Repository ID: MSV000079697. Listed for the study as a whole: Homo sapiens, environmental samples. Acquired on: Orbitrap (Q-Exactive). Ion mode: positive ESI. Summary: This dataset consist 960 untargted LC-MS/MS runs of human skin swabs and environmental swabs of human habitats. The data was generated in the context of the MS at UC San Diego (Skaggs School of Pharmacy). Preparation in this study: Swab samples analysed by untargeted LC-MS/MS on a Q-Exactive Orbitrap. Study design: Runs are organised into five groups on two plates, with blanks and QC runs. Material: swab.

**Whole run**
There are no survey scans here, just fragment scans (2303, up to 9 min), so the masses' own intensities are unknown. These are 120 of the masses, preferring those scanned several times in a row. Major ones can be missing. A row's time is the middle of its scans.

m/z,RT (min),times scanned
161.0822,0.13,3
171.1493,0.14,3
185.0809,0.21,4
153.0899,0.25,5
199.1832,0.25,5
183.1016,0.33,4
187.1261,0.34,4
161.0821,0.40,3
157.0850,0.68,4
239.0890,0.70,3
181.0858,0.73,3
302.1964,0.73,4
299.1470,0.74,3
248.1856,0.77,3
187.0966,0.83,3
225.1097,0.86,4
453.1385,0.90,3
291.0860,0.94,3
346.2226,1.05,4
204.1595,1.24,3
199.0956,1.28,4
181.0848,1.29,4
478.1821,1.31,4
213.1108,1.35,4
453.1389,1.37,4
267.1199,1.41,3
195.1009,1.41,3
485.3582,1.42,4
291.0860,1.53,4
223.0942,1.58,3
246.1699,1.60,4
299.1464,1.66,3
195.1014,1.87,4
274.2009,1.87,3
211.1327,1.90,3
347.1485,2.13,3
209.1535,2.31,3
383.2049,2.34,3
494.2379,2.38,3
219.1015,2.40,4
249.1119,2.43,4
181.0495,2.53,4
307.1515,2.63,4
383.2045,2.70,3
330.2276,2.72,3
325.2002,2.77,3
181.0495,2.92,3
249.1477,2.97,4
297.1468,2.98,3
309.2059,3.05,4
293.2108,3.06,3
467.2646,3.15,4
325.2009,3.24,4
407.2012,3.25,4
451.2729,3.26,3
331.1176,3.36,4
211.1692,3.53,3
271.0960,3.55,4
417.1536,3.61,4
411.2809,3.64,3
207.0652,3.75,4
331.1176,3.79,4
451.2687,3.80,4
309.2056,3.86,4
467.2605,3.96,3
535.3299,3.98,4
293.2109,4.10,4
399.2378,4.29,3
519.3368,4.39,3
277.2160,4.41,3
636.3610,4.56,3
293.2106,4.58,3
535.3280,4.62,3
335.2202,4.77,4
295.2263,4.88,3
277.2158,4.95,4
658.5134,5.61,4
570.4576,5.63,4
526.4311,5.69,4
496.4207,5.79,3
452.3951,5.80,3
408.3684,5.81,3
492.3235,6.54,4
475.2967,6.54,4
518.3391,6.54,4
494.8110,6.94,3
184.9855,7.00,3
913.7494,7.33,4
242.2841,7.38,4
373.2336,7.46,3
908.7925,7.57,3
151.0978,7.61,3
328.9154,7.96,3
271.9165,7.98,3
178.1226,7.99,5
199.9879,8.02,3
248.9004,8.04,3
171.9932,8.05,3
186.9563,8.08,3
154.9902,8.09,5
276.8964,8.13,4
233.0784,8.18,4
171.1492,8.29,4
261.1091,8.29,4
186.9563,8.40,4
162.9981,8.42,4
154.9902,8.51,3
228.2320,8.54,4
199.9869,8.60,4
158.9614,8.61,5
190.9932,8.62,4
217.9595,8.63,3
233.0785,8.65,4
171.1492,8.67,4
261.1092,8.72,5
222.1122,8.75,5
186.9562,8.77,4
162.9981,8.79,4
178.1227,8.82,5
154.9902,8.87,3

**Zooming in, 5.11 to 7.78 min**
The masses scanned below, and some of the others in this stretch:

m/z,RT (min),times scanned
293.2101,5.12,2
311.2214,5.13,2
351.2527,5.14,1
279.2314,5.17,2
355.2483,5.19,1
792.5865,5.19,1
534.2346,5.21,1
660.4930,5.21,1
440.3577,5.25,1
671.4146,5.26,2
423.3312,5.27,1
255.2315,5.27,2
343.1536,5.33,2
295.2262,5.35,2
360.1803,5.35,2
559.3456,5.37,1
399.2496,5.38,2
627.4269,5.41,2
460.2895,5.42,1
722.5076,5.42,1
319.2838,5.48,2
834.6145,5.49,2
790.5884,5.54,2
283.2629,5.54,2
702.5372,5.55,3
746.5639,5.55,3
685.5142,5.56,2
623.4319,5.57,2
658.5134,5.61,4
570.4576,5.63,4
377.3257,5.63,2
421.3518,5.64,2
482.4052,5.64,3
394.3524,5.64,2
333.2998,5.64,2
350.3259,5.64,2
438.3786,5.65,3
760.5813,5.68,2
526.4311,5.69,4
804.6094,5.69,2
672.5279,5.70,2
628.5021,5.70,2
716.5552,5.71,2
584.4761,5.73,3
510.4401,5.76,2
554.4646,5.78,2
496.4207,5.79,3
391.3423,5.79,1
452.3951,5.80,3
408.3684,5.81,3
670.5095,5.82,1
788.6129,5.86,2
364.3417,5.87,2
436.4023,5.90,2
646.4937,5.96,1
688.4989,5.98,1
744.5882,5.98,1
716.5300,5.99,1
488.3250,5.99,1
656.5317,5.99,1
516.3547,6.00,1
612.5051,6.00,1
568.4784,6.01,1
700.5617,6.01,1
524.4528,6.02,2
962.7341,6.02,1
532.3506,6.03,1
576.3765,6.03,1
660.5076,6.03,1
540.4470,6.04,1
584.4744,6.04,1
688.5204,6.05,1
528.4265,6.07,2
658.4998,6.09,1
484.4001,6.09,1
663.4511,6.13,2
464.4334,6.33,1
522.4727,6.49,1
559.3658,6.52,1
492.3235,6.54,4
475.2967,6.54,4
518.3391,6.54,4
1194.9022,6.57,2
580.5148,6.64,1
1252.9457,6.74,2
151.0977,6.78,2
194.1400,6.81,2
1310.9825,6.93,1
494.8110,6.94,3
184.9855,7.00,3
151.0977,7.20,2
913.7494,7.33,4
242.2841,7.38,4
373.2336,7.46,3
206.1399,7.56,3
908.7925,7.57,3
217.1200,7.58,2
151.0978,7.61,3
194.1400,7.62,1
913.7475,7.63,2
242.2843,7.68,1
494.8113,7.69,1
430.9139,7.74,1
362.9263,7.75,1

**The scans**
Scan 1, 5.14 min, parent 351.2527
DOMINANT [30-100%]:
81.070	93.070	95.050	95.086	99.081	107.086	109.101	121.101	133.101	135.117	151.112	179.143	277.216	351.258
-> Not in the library, but it fragments like FA 18:3;O offset by +56.0262 = +C3H4O. 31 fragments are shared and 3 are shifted. That gives C21H34O4 ([M+H]+). The scaffold is a hypothesis.
Peak assignments: 81.070 C6H9+ | 93.070 C7H9+ | 95.050 C6H7O+ | 95.086 C7H11+ | 99.081 C6H11O+ | 107.086 C8H11+ | 109.101 C8H13+ | 133.101 C10H13+ | 135.117 C10H15+ | 151.112 C10H15O+ | 179.143 C12H19O+ loss of C9H16O3 | 277.216 C18H29O2+ loss of C3H6O2

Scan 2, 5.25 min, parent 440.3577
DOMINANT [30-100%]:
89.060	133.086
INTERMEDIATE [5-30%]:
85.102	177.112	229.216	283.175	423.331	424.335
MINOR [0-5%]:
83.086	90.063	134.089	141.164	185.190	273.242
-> [M+NH4]+ of C22H46O7; a weak lead is CCCCCCCCCCOCCOCCOCCOCCOCCOCCO or something close to it. (p = 0.51).
Peak assignments: 83.086 C6H11+ | 85.102 C6H13+ | 89.060 C4H9O2+ | 133.086 C6H13O3+ | 177.112 C8H17O4+ | 229.216 C14H29O2+ | 283.175 C12H27O7+ loss of C10H23N | 423.331 C22H47O7+ loss of NH3
Possible structures for C22H46O7 [M+NH4]+ (probability): CCCCCCCCCCOCCOCCOCCOCCOCCOCCO 0.40 | CC(C)CCCCCCCOCCOCCOCCOCCOCCOCCO 0.06 | none of these 0.54

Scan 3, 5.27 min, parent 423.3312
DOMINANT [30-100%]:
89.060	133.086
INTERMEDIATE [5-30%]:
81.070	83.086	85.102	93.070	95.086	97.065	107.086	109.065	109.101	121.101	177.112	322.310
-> Appears at about the same time as scan 2, and together they fit one molecule, C22H46O7, as [M+NH4]+ there and [M+H]+ here. So this ion is probably C22H47O7+.
Peak assignments: 81.070 C6H9+ | 83.086 C6H11+ | 85.102 C6H13+ | 89.060 C4H9O2+ | 93.070 C7H9+ | 95.086 C7H11+ | 97.065 C6H9O+ | 107.086 C8H11+ | 109.065 C7H9O+ | 109.101 C8H13+ | 133.086 C6H13O3+ | 177.112 C8H17O4+

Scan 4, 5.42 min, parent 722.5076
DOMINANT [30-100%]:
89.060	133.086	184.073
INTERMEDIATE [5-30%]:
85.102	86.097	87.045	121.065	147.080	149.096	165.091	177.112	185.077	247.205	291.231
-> Precursor ion composition C41H73NO7P+; no structure assigned.
Peak assignments: 85.102 C6H13+ | 86.097 C5H12N+ | 87.045 C4H7O2+ | 121.065 C8H9O+ | 147.080 C10H11O+ | 165.091 C10H13O2+ | 184.073 C5H15NO4P+ | 247.205 C17H27O+ | 291.231 C19H31O2+

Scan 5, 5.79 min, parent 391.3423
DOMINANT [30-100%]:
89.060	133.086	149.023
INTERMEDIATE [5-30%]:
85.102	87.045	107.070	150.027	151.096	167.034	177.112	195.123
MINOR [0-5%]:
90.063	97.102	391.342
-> [M+H]+ of C22H46O5; a weak lead is 2-[2-[2-(2-tetradecoxyethoxy)ethoxy]ethoxy]ethanol, CCCCCCCCCCCCCCOCCOCCOCCOCCO or something close to it. (p = 0.70).
Peak assignments: 85.102 C6H13+ | 87.045 C4H7O2+ | 107.070 C4H11O3+ | 151.096 C6H15O4+ | 195.123 C8H19O5+ loss of C14H28 | 391.342 C22H47O5+ precursor

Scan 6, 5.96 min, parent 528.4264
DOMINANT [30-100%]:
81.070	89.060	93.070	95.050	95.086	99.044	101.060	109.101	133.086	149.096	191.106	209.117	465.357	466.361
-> Ranked ion formulas (unconfirmed): C30H58NO6+ 0.81. If C30H58NO6+: peaks explained: 465.357 C28H49O5+, 209.117 C12H17O3+, 191.106 C12H15O2+, 109.101 C8H13+, 101.060 C5H9O2+, 99.044 C5H7O2+, 95.086 C7H11+, 95.050 C6H7O+, 93.070 C7H9+, 81.070 C6H9+.

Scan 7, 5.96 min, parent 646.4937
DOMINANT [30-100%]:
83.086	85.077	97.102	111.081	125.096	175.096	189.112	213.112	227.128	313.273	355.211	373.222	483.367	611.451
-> Low-mass fragments fit 111.081 C7H11O+, 97.102 C7H13+, 85.077 C4H9N2+, 83.086 C6H11+.

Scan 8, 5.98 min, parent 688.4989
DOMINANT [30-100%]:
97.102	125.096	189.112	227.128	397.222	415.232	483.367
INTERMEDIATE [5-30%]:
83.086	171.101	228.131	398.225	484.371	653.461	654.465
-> Tentative composition C37H70NO10+.
Peak assignments: 83.086 C6H11+ | 97.102 C7H13+ | 171.101 C9H15O3+ | 189.112 C9H17O4+ | 227.128 C12H19O4+ | 415.232 C21H35O8+ | 483.367 C28H51O6+ | 653.461 C37H65O9+ loss of H2O + NH3

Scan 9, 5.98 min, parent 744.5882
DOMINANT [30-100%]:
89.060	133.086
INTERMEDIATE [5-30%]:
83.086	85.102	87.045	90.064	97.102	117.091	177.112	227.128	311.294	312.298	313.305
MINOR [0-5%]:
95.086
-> Low-mass fragments fit 133.086 C6H13O3+, 117.091 C6H13O2+, 97.102 C7H13+, 89.060 C4H9O2+, 87.045 C4H7O2+, 85.102 C6H13+, 83.086 C6H11+. Often a marker: 133.086 (polyethylene glycol unit), 89.060 (polyethylene glycol unit); isomers are possible.

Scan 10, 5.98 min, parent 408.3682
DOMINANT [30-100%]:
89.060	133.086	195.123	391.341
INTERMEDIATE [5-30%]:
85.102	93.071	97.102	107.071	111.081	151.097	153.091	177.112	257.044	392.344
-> Elutes with scan 5, and together they fit one molecule, C22H46O5, as [M+H]+ there and [M+NH4]+ here. [M+NH4]+ of C22H46O5; a weak lead is 2-[2-[2-(2-tetradecoxyethoxy)ethoxy]ethoxy]ethanol, CCCCCCCCCCCCCCOCCOCCOCCOCCO or something close to it. (p = 0.69).
Peak assignments: 85.102 C6H13+ | 93.071 C7H9+ | 97.102 C7H13+ | 107.071 C4H11O3+ | 111.081 C7H11O+ | 151.097 C6H15O4+ | 153.091 C9H13O2+ | 195.123 C8H19O5+ | 391.341 C22H47O5+ loss of NH3

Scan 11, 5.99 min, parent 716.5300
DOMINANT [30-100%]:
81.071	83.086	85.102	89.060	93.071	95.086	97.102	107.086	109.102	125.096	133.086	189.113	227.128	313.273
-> Composition C39H74NO10+; not identified further. This scan alone may not settle the call. (p = 0.90).
Peak assignments: 81.071 C6H9+ | 83.086 C6H11+ | 85.102 C6H13+ | 93.071 C7H9+ | 95.086 C7H11+ | 97.102 C7H13+ | 107.086 C8H11+ | 109.102 C8H13+ | 189.113 C9H17O4+ | 227.128 C12H19O4+ | 313.273 C19H37O3+

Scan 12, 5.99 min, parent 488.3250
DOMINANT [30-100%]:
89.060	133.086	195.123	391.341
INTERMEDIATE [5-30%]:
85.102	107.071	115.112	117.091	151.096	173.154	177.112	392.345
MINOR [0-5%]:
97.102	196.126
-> [M+NH4]+ of C22H46O8S; probably CCCCCCCCCCCCCCOCCOCCOCCOCCOS(=O)(=O)O or a near isomer. (p = 0.72). Class: Organic sulfuric acids and derivatives.
Peak assignments: 85.102 C6H13+ | 89.060 C4H9O2+ | 97.102 C7H13+ | 107.071 C4H11O3+ | 115.112 C7H15O+ | 117.091 C6H13O2+ | 133.086 C6H13O3+ | 151.096 C6H15O4+ | 173.154 C10H21O2+ | 177.112 C8H17O4+ | 195.123 C8H19O5+ | 391.341 C22H47O5+ loss of H3NO3S

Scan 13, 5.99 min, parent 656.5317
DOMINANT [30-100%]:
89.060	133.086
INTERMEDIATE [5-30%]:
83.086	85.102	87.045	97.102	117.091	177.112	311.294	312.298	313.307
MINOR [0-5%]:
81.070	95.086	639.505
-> [M+NH4]+ of C34H70O10; a weak lead is CCCCCCCCCCCCCCCCOCCOCCOCCOCCOCCOCCOCCOCCOCCO or something close to it. (p = 0.65). Class: Organooxygen compounds.
Peak assignments: 81.070 C6H9+ | 83.086 C6H11+ | 85.102 C6H13+ | 87.045 C4H7O2+ | 95.086 C7H11+ | 97.102 C7H13+ | 117.091 C6H13O2+ | 311.294 C20H39O2+ | 639.505 C34H71O10+ loss of NH3

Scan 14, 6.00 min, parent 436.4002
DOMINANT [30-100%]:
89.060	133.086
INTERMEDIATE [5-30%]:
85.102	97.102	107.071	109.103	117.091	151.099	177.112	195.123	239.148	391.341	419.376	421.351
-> Likely formula C24H50O5 ([M+NH4]+, ion C24H54NO5+). (p = 0.83).
Peak assignments: 85.102 C6H13+ | 97.102 C7H13+ | 107.071 C4H11O3+ | 117.091 C6H13O2+ | 195.123 C8H19O5+ | 391.341 C22H47O5+ loss of C2H7N
Possible structures for C24H50O5 [M+NH4]+ (probability): 2-[2-[2-(2-hexadecoxyethoxy)ethoxy]ethoxy]ethanol, CCCCCCCCCCCCCCCCOCCOCCOCCOCCO 0.50 | none of these 0.50

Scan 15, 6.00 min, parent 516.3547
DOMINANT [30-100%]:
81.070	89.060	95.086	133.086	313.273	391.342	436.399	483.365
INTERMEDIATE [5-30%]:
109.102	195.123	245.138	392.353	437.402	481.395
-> Tentative composition C24H54NO8S+. The call may need more than this one scan.

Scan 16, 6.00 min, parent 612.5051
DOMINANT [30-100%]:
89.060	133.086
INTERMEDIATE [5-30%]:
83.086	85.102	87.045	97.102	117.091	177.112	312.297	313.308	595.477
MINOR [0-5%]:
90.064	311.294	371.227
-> [M+NH4]+ of C32H66O9; a weak lead is CCCCCCCCCCCCCCCCOCCOCCOCCOCCOCCOCCOCCOCCO or something close to it. (p = 0.54).
Peak assignments: 83.086 C6H11+ | 85.102 C6H13+ | 87.045 C4H7O2+ | 97.102 C7H13+ | 117.091 C6H13O2+ | 311.294 C20H39O2+ | 371.227 C16H35O9+ | 595.477 C32H67O9+ loss of NH3

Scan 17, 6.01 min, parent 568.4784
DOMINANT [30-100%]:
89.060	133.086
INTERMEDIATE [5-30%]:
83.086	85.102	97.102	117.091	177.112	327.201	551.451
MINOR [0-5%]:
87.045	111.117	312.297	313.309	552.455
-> [M+NH4]+ of C30H62O8; a weak lead is CCCCCCCCCCCCCCCCOCCOCCOCCOCCOCCOCCOCCO or something close to it. (p = 0.69).
Peak assignments: 83.086 C6H11+ | 85.102 C6H13+ | 87.045 C4H7O2+ | 97.102 C7H13+ | 111.117 C8H15+ | 117.091 C6H13O2+ | 327.201 C14H31O8+ | 551.451 C30H63O8+ loss of NH3

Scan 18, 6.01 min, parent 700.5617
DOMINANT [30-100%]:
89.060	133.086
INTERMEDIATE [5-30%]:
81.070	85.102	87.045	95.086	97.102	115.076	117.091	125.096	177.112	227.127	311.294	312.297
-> Low-mass fragments fit 133.086 C6H13O3+, 117.091 C6H13O2+, 115.076 C6H11O2+, 97.102 C7H13+, 95.086 C7H11+, 89.060 C4H9O2+, 87.045 C4H7O2+, 85.102 C6H13+, 81.070 C6H9+. Often a marker: 133.086 (polyethylene glycol unit), 89.060 (polyethylene glycol unit); isomers are possible.

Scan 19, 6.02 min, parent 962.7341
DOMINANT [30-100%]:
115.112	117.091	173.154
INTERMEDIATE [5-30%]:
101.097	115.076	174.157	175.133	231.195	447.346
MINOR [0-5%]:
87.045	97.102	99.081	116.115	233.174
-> Tentative composition C49H104NO16+. (p = 0.50).
Peak assignments: 97.102 C7H13+ | 99.081 C6H11O+ | 101.097 C6H13O+ | 115.076 C6H11O2+ | 115.112 C7H15O+ | 117.091 C6H13O2+ | 173.154 C10H21O2+ | 175.133 C9H19O3+ | 231.195 C13H27O3+ | 447.346 C28H47O4+
Possible structures for C49H100O16 [M+NH4]+ (probability): CCCCOCC(C)OCC(C)OCC(C)OCC(C)OCC(C)OCC(C)OCC(C)OCC(C)OCC(C)OCC(C)OCC(C)OCC(C)OCC(C)OCC(C)OCC(C)O (in silico) 0.13 | none of these 0.87

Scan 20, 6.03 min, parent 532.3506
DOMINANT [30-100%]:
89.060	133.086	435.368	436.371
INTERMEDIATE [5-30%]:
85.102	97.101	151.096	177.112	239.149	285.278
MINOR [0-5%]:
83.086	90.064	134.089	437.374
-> [M+NH4]+ of C24H50O9S; a weak lead is CCCCCCCCCCCCCCOCCOCCOCCOCCOCCOS(=O)(=O)O or something close to it. (p = 0.59). Class: Organic sulfuric acids and derivatives.
Peak assignments: 83.086 C6H11+ | 85.102 C6H13+ | 89.060 C4H9O2+ | 97.101 C7H13+ | 133.086 C6H13O3+ | 151.096 C6H15O4+ | 177.112 C8H17O4+ | 239.149 C10H23O6+ | 285.278 C18H37O2+ | 435.368 C24H51O6+ loss of H3NO3S

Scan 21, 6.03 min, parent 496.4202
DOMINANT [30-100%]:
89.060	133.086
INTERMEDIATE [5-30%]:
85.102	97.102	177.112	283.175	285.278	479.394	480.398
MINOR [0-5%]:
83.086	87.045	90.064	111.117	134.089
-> [M+NH4]+ of C26H54O7; a weak lead is 3,6,9,12,15,18-Hexaoxadotriacontan-1-ol, CCCCCCCCCCCCCCOCCOCCOCCOCCOCCOCCO or something close to it. (p = 0.59).
Peak assignments: 83.086 C6H11+ | 85.102 C6H13+ | 87.045 C4H7O2+ | 97.102 C7H13+ | 283.175 C12H27O7+ | 479.394 C26H55O7+ loss of NH3

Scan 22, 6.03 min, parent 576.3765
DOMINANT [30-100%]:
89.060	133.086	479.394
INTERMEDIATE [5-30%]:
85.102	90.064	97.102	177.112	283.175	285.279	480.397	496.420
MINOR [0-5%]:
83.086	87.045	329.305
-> [M+NH4]+ of C26H54O10S; a weak lead is CCCCCCCCCCCCCCOCCOCCOCCOCCOCCOCCOS(=O)(=O)O or something close to it. (p = 0.54). Class: Organic sulfuric acids and derivatives.
Peak assignments: 83.086 C6H11+ | 85.102 C6H13+ | 89.060 C4H9O2+ | 97.102 C7H13+ | 133.086 C6H13O3+ | 177.112 C8H17O4+ | 283.175 C12H27O7+ | 285.279 C18H37O2+ | 329.305 C20H41O3+ | 479.394 C26H55O7+ loss of H3NO3S

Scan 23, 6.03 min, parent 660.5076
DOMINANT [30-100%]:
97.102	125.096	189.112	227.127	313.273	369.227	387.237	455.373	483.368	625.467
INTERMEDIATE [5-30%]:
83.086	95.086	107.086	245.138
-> Low-mass fragments fit 107.086 C8H11+, 97.102 C7H13+, 95.086 C7H11+, 83.086 C6H11+.

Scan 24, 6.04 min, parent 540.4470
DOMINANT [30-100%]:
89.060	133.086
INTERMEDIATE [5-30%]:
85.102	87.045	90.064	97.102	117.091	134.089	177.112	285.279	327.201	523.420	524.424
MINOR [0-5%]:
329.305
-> [M+NH4]+ of C28H58O8; a weak lead is CCCCCCCCCCCCCCOCCOCCOCCOCCOCCOCCOCCO or something close to it. (p = 0.52).
Peak assignments: 85.102 C6H13+ | 87.045 C4H7O2+ | 97.102 C7H13+ | 117.091 C6H13O2+ | 285.279 C18H37O2+ | 327.201 C14H31O8+ | 523.420 C28H59O8+ loss of NH3

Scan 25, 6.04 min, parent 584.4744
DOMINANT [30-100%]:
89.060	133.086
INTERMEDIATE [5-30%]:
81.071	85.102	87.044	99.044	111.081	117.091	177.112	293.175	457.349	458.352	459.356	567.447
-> Likely formula C30H62O9 ([M+NH4]+, ion C30H66NO9+). This scan alone may not settle the call. (p = 0.92).
Peak assignments: 81.071 C6H9+ | 85.102 C6H13+ | 87.044 C4H7O2+ | 89.060 C4H9O2+ | 99.044 C5H7O2+ | 111.081 C7H11O+ | 117.091 C6H13O2+ | 133.086 C6H13O3+ | 177.112 C8H17O4+ | 293.175 C17H25O4+ | 567.447 C30H63O9+ loss of NH3
Possible structures for C30H62O9 [M+NH4]+ (probability): CCCCCCCCCCCCCCOCCOCCOCCOCCOCCOCCOCCOCCO 0.42 | none of these 0.58

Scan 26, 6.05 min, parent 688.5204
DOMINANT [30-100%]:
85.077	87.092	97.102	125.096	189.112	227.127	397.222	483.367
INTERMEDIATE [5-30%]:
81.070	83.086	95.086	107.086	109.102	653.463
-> Tentative composition C34H74NO12+. The call may need more than this one scan. (p = 0.55).
Peak assignments: 81.070 C6H9+ | 83.086 C6H11+ | 95.086 C7H11+ | 97.102 C7H13+ | 107.086 C8H11+ | 109.102 C8H13+ | 189.112 C9H17O4+ | 227.127 C12H19O4+
Possible structures for C34H70O12 [M+NH4]+ (probability): CCCCCCCCOCC(C)OCC(C)OCC(C)OCC(C)OCCOCCOCCOCCOCCOCCOCCO (in silico) 0.10 | none of these 0.90

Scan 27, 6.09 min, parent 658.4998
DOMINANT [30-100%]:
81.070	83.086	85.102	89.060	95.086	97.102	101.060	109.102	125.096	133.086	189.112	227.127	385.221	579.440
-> Low-mass fragments fit 133.086 C6H13O3+, 109.102 C8H13+, 101.060 C5H9O2+, 97.102 C7H13+, 95.086 C7H11+, 89.060 C4H9O2+, 85.102 C6H13+, 83.086 C6H11+, 81.070 C6H9+. Often a marker: 133.086 (polyethylene glycol unit), 89.060 (polyethylene glycol unit); isomers are possible.

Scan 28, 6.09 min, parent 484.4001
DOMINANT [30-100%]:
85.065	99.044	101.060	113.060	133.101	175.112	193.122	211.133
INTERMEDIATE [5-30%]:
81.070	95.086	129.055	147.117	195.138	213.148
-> Likely formula C28H50O5 ([M+NH4]+, ion C28H54NO5+). (p = 0.94).
Peak assignments: 81.070 C6H9+ | 85.065 C5H9O+ | 95.086 C7H11+ | 99.044 C5H7O2+ | 101.060 C5H9O2+ | 113.060 C6H9O2+ | 129.055 C6H9O3+ | 133.101 C10H13+ | 147.117 C11H15+ | 175.112 C12H15O+ | 193.122 C12H17O2+ | 195.138 C12H19O2+ | 211.133 C12H19O3+ | 213.148 C12H21O3+

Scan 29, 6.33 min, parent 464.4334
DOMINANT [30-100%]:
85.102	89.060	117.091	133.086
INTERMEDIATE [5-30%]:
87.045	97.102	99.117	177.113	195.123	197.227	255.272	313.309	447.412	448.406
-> Likely formula C26H54O5 ([M+NH4]+, ion C26H58NO5+). (p = 0.95).
Peak assignments: 85.102 C6H13+ | 87.045 C4H7O2+ | 97.102 C7H13+ | 99.117 C7H15+ | 117.091 C6H13O2+ | 195.123 C8H19O5+ | 197.227 C14H29+
Possible structures for C26H54O5 [M+NH4]+ (probability): CCCCCCCCCCCCCCOCC(C)OCC(C)OCC(C)OCC(C)O (in silico) 0.19 | none of these 0.81

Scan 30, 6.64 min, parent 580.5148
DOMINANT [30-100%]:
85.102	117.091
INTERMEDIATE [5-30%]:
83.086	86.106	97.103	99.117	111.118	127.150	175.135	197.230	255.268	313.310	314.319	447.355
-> Likely formula C32H66O7 ([M+NH4]+, ion C32H70NO7+). (p = 0.93).
Peak assignments: 83.086 C6H11+ | 85.102 C6H13+ | 99.117 C7H15+ | 117.091 C6H13O2+ | 255.268 C17H35O+ | 313.310 C20H41O2+
Possible structures for C32H66O7 [M+NH4]+ (probability): CCCCCCCCCCCCCCOCC(C)OCC(C)OCC(C)OCC(C)OCC(C)OCC(C)O (in silico) 0.19 | none of these 0.81

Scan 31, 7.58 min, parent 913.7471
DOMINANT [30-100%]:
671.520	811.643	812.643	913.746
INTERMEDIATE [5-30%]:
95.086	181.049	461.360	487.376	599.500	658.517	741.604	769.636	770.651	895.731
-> Tentative composition C55H102NaO8+. This scan alone may not settle the call.

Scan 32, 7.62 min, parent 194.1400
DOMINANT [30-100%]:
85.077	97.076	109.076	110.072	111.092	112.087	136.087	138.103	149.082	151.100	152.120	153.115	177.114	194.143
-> Mass differences fit NH3 to 177.114, C2H7N to 149.082. Ranked ion formulas (unconfirmed): C9H16N5+ 0.88. Top candidate: [M+H]+ of C9H15N5. If C9H16N5+: assigned product ions: 149.082 C7H9N4+, 138.103 C7H12N3+, 136.087 C7H10N3+, 112.087 C5H10N3+, 111.092 C6H11N2+, 110.072 C5H8N3+, 109.076 C6H9N2+, 97.076 C5H9N2+, 85.077 C4H9N2+.

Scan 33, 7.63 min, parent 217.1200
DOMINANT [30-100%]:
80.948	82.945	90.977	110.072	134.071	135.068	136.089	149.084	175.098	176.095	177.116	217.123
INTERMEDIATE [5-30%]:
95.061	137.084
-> Low-mass fragments fit 134.071 C7H8N3+, 95.061 C5H7N2+.

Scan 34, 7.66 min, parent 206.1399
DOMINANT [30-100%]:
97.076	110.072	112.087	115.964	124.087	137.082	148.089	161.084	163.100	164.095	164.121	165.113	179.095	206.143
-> Low-mass fragments fit 137.082 C6H9N4+, 124.087 C6H10N3+, 97.076 C5H9N2+.

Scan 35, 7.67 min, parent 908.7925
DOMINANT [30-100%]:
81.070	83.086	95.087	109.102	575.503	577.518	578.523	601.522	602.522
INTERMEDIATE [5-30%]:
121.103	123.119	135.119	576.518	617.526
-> Tentative composition C55H106NO8+. This ion alone may not settle the call.

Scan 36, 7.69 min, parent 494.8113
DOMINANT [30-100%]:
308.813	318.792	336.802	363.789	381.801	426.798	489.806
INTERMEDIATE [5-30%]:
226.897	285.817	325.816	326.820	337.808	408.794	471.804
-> Likely inorganic or metal-containing ion. (p = 0.80)

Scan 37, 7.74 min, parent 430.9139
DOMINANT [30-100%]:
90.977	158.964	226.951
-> Likely salt cluster ion. (p = 0.84)

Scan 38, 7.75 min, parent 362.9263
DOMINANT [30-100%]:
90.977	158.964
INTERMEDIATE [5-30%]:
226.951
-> Likely salt cluster ion. (p = 0.94)

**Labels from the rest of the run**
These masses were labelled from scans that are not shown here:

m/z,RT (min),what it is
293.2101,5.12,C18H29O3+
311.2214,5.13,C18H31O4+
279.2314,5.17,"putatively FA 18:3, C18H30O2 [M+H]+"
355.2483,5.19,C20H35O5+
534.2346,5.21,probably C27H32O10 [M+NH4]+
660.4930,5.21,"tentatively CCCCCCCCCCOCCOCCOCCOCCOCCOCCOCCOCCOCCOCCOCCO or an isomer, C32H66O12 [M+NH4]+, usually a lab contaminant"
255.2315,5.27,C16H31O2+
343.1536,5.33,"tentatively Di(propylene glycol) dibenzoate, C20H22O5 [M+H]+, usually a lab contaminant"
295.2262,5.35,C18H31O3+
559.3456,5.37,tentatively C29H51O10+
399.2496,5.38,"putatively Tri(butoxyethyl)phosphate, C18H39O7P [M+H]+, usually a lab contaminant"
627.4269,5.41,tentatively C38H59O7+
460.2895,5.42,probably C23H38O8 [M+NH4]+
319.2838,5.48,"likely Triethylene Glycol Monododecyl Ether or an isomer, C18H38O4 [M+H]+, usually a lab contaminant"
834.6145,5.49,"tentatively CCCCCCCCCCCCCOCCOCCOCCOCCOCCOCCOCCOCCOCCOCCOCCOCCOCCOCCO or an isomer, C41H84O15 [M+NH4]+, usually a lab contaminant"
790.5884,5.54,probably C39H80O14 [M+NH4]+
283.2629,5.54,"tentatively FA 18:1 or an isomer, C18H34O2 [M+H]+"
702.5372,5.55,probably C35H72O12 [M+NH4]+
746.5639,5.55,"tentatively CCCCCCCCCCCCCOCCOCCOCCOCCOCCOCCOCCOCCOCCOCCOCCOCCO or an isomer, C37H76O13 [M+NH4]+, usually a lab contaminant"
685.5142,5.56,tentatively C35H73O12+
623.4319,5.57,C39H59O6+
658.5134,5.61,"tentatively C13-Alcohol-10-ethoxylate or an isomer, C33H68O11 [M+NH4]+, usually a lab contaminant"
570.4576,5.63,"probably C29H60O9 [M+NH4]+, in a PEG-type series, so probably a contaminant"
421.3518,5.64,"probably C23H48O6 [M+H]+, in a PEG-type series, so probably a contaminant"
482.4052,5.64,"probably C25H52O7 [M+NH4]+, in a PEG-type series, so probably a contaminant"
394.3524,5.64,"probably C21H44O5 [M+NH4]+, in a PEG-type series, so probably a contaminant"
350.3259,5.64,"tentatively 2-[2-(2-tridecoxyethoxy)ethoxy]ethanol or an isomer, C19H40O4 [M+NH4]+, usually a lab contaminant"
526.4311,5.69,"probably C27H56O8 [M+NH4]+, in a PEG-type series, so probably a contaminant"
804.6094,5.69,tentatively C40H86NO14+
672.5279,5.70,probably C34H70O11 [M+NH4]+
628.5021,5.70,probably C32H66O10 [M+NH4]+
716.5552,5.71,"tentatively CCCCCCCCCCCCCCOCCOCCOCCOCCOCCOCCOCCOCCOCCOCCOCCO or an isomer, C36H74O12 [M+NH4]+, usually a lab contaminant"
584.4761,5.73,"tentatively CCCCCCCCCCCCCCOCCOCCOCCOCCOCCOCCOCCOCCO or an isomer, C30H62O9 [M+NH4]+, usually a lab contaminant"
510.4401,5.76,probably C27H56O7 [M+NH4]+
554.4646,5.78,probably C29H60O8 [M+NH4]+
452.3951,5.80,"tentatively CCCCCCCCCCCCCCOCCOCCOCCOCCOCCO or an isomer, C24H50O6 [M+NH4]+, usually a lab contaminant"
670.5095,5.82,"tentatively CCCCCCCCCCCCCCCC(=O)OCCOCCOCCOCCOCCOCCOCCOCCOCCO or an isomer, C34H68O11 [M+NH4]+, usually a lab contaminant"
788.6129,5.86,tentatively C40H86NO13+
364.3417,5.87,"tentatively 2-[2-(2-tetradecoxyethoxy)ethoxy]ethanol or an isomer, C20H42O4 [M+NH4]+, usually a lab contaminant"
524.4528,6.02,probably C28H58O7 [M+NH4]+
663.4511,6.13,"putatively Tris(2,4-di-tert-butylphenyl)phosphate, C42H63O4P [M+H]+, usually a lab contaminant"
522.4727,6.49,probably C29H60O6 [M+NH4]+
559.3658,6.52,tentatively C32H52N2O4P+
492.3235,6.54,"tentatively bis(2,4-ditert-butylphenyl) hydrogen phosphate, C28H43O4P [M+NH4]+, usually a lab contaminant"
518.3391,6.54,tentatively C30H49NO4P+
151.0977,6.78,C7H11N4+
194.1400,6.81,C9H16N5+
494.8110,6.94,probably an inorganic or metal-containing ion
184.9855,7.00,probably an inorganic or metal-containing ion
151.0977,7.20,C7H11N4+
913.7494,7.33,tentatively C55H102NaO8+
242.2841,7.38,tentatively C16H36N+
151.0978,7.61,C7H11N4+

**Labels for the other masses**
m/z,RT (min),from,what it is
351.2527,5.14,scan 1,probably C21H34O4 [M+H]+
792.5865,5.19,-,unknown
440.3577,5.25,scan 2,"tentatively CCCCCCCCCCOCCOCCOCCOCCOCCOCCO or an isomer, C22H46O7 [M+NH4]+, usually a lab contaminant"
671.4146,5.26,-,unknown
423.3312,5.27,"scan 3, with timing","probably [M+H]+ of the molecule that gives 440.3577 (tentatively CCCCCCCCCCOCCOCCOCCOCCOCCOCCO or an isomer), usually a lab contaminant"
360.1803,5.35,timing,"probably [M+NH4]+ of the molecule that gives 343.1536 (tentatively Di(propylene glycol) dibenzoate), usually a lab contaminant"
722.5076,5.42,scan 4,C41H73NO7P+
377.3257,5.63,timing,"probably [M+H]+ of the molecule that gives 394.3524 (C21H44O5), in a PEG-type series, so probably a contaminant"
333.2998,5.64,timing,"probably [M+H]+ of the molecule that gives 350.3259 (tentatively 2-[2-(2-tridecoxyethoxy)ethoxy]ethanol or an isomer), usually a lab contaminant"
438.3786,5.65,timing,"probably [M+NH4]+ of the molecule that gives 421.3518 (C23H48O6), in a PEG-type series, so probably a contaminant"
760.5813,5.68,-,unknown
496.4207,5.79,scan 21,"tentatively 3,6,9,12,15,18-Hexaoxadotriacontan-1-ol or an isomer, C26H54O7 [M+NH4]+, usually a lab contaminant"
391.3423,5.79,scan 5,"tentatively 2-[2-[2-(2-tetradecoxyethoxy)ethoxy]ethoxy]ethanol or an isomer, C22H46O5 [M+H]+, usually a lab contaminant"
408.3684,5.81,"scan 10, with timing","probably [M+NH4]+ of the molecule that gives 391.3423 (C22H46O5), usually a lab contaminant"
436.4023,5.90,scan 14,probably C24H50O5 [M+NH4]+
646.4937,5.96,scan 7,unknown
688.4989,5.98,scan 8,tentatively C37H70NO10+
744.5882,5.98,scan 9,unknown
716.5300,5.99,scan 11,probably C39H74NO10+
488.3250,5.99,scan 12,"likely CCCCCCCCCCCCCCOCCOCCOCCOCCOS(=O)(=O)O or an isomer, C22H46O8S [M+NH4]+, usually a lab contaminant"
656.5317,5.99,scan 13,"tentatively CCCCCCCCCCCCCCCCOCCOCCOCCOCCOCCOCCOCCOCCOCCO or an isomer, C34H70O10 [M+NH4]+, usually a lab contaminant"
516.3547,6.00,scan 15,tentatively C24H54NO8S+
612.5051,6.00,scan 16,"tentatively CCCCCCCCCCCCCCCCOCCOCCOCCOCCOCCOCCOCCOCCO or an isomer, C32H66O9 [M+NH4]+, usually a lab contaminant"
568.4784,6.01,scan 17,"tentatively CCCCCCCCCCCCCCCCOCCOCCOCCOCCOCCOCCOCCO or an isomer, C30H62O8 [M+NH4]+, usually a lab contaminant"
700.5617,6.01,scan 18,unknown
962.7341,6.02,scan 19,tentatively C49H104NO16+
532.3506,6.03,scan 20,"tentatively CCCCCCCCCCCCCCOCCOCCOCCOCCOCCOS(=O)(=O)O or an isomer, C24H50O9S [M+NH4]+, usually a lab contaminant"
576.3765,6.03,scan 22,"tentatively CCCCCCCCCCCCCCOCCOCCOCCOCCOCCOCCOS(=O)(=O)O or an isomer, C26H54O10S [M+NH4]+, usually a lab contaminant"
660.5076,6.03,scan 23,unknown
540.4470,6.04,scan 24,"tentatively CCCCCCCCCCCCCCOCCOCCOCCOCCOCCOCCOCCO or an isomer, C28H58O8 [M+NH4]+, usually a lab contaminant"
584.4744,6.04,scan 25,"probably C30H62O9 [M+NH4]+, in a PEG-type series, so probably a contaminant"
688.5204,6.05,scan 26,tentatively C34H74NO12+
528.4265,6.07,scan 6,unknown
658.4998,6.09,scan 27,unknown
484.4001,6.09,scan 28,probably C28H50O5 [M+NH4]+
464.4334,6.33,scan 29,probably C26H54O5 [M+NH4]+
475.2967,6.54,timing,"probably [M+H]+ of the molecule that gives 492.3235 (C28H43O4P), usually a lab contaminant"
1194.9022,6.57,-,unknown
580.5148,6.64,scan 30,probably C32H66O7 [M+NH4]+
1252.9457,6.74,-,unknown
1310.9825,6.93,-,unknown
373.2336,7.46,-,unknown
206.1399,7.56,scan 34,unknown
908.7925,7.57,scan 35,tentatively C55H106NO8+
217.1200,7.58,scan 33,unknown
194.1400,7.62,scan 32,unknown
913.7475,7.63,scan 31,tentatively C55H102NaO8+
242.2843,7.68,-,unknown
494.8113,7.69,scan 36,probably an inorganic or metal-containing ion
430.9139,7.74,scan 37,probably a salt cluster ion
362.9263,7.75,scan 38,probably a salt cluster ion

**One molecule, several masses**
- At 5.25 min, 2 masses probably come from one molecule, tentatively CCCCCCCCCCOCCOCCOCCOCCOCCOCCO or an isomer (C22H46O7), usually a lab contaminant: 440.3577 [M+NH4]+ and 423.3312 [M+H]+.
- At 5.33 min, 2 masses probably come from one molecule, tentatively Di(propylene glycol) dibenzoate (C20H22O5), usually a lab contaminant: 343.1536 [M+H]+ and 360.1803 [M+NH4]+.
- At 5.64 min, 2 masses probably come from one molecule, C23H48O6, in a PEG-type series, so probably a contaminant: 421.3518 [M+H]+ and 438.3786 [M+NH4]+.
- At 5.64 min, 2 masses probably come from one molecule, C21H44O5, in a PEG-type series, so probably a contaminant: 394.3524 [M+NH4]+ and 377.3257 [M+H]+.
- At 5.64 min, 2 masses probably come from one molecule, tentatively 2-[2-(2-tridecoxyethoxy)ethoxy]ethanol or an isomer (C19H40O4), usually a lab contaminant: 350.3259 [M+NH4]+ and 333.2998 [M+H]+.
- At 5.79 min, 2 masses probably come from one molecule, tentatively 2-[2-[2-(2-tetradecoxyethoxy)ethoxy]ethoxy]ethanol or an isomer (C22H46O5), usually a lab contaminant: 391.3423 [M+H]+ and 408.3684 [M+NH4]+.
- At 6.54 min, 2 masses probably come from one molecule, tentatively bis(2,4-ditert-butylphenyl) hydrogen phosphate (C28H43O4P), usually a lab contaminant: 492.3235 [M+NH4]+ and 475.2967 [M+H]+.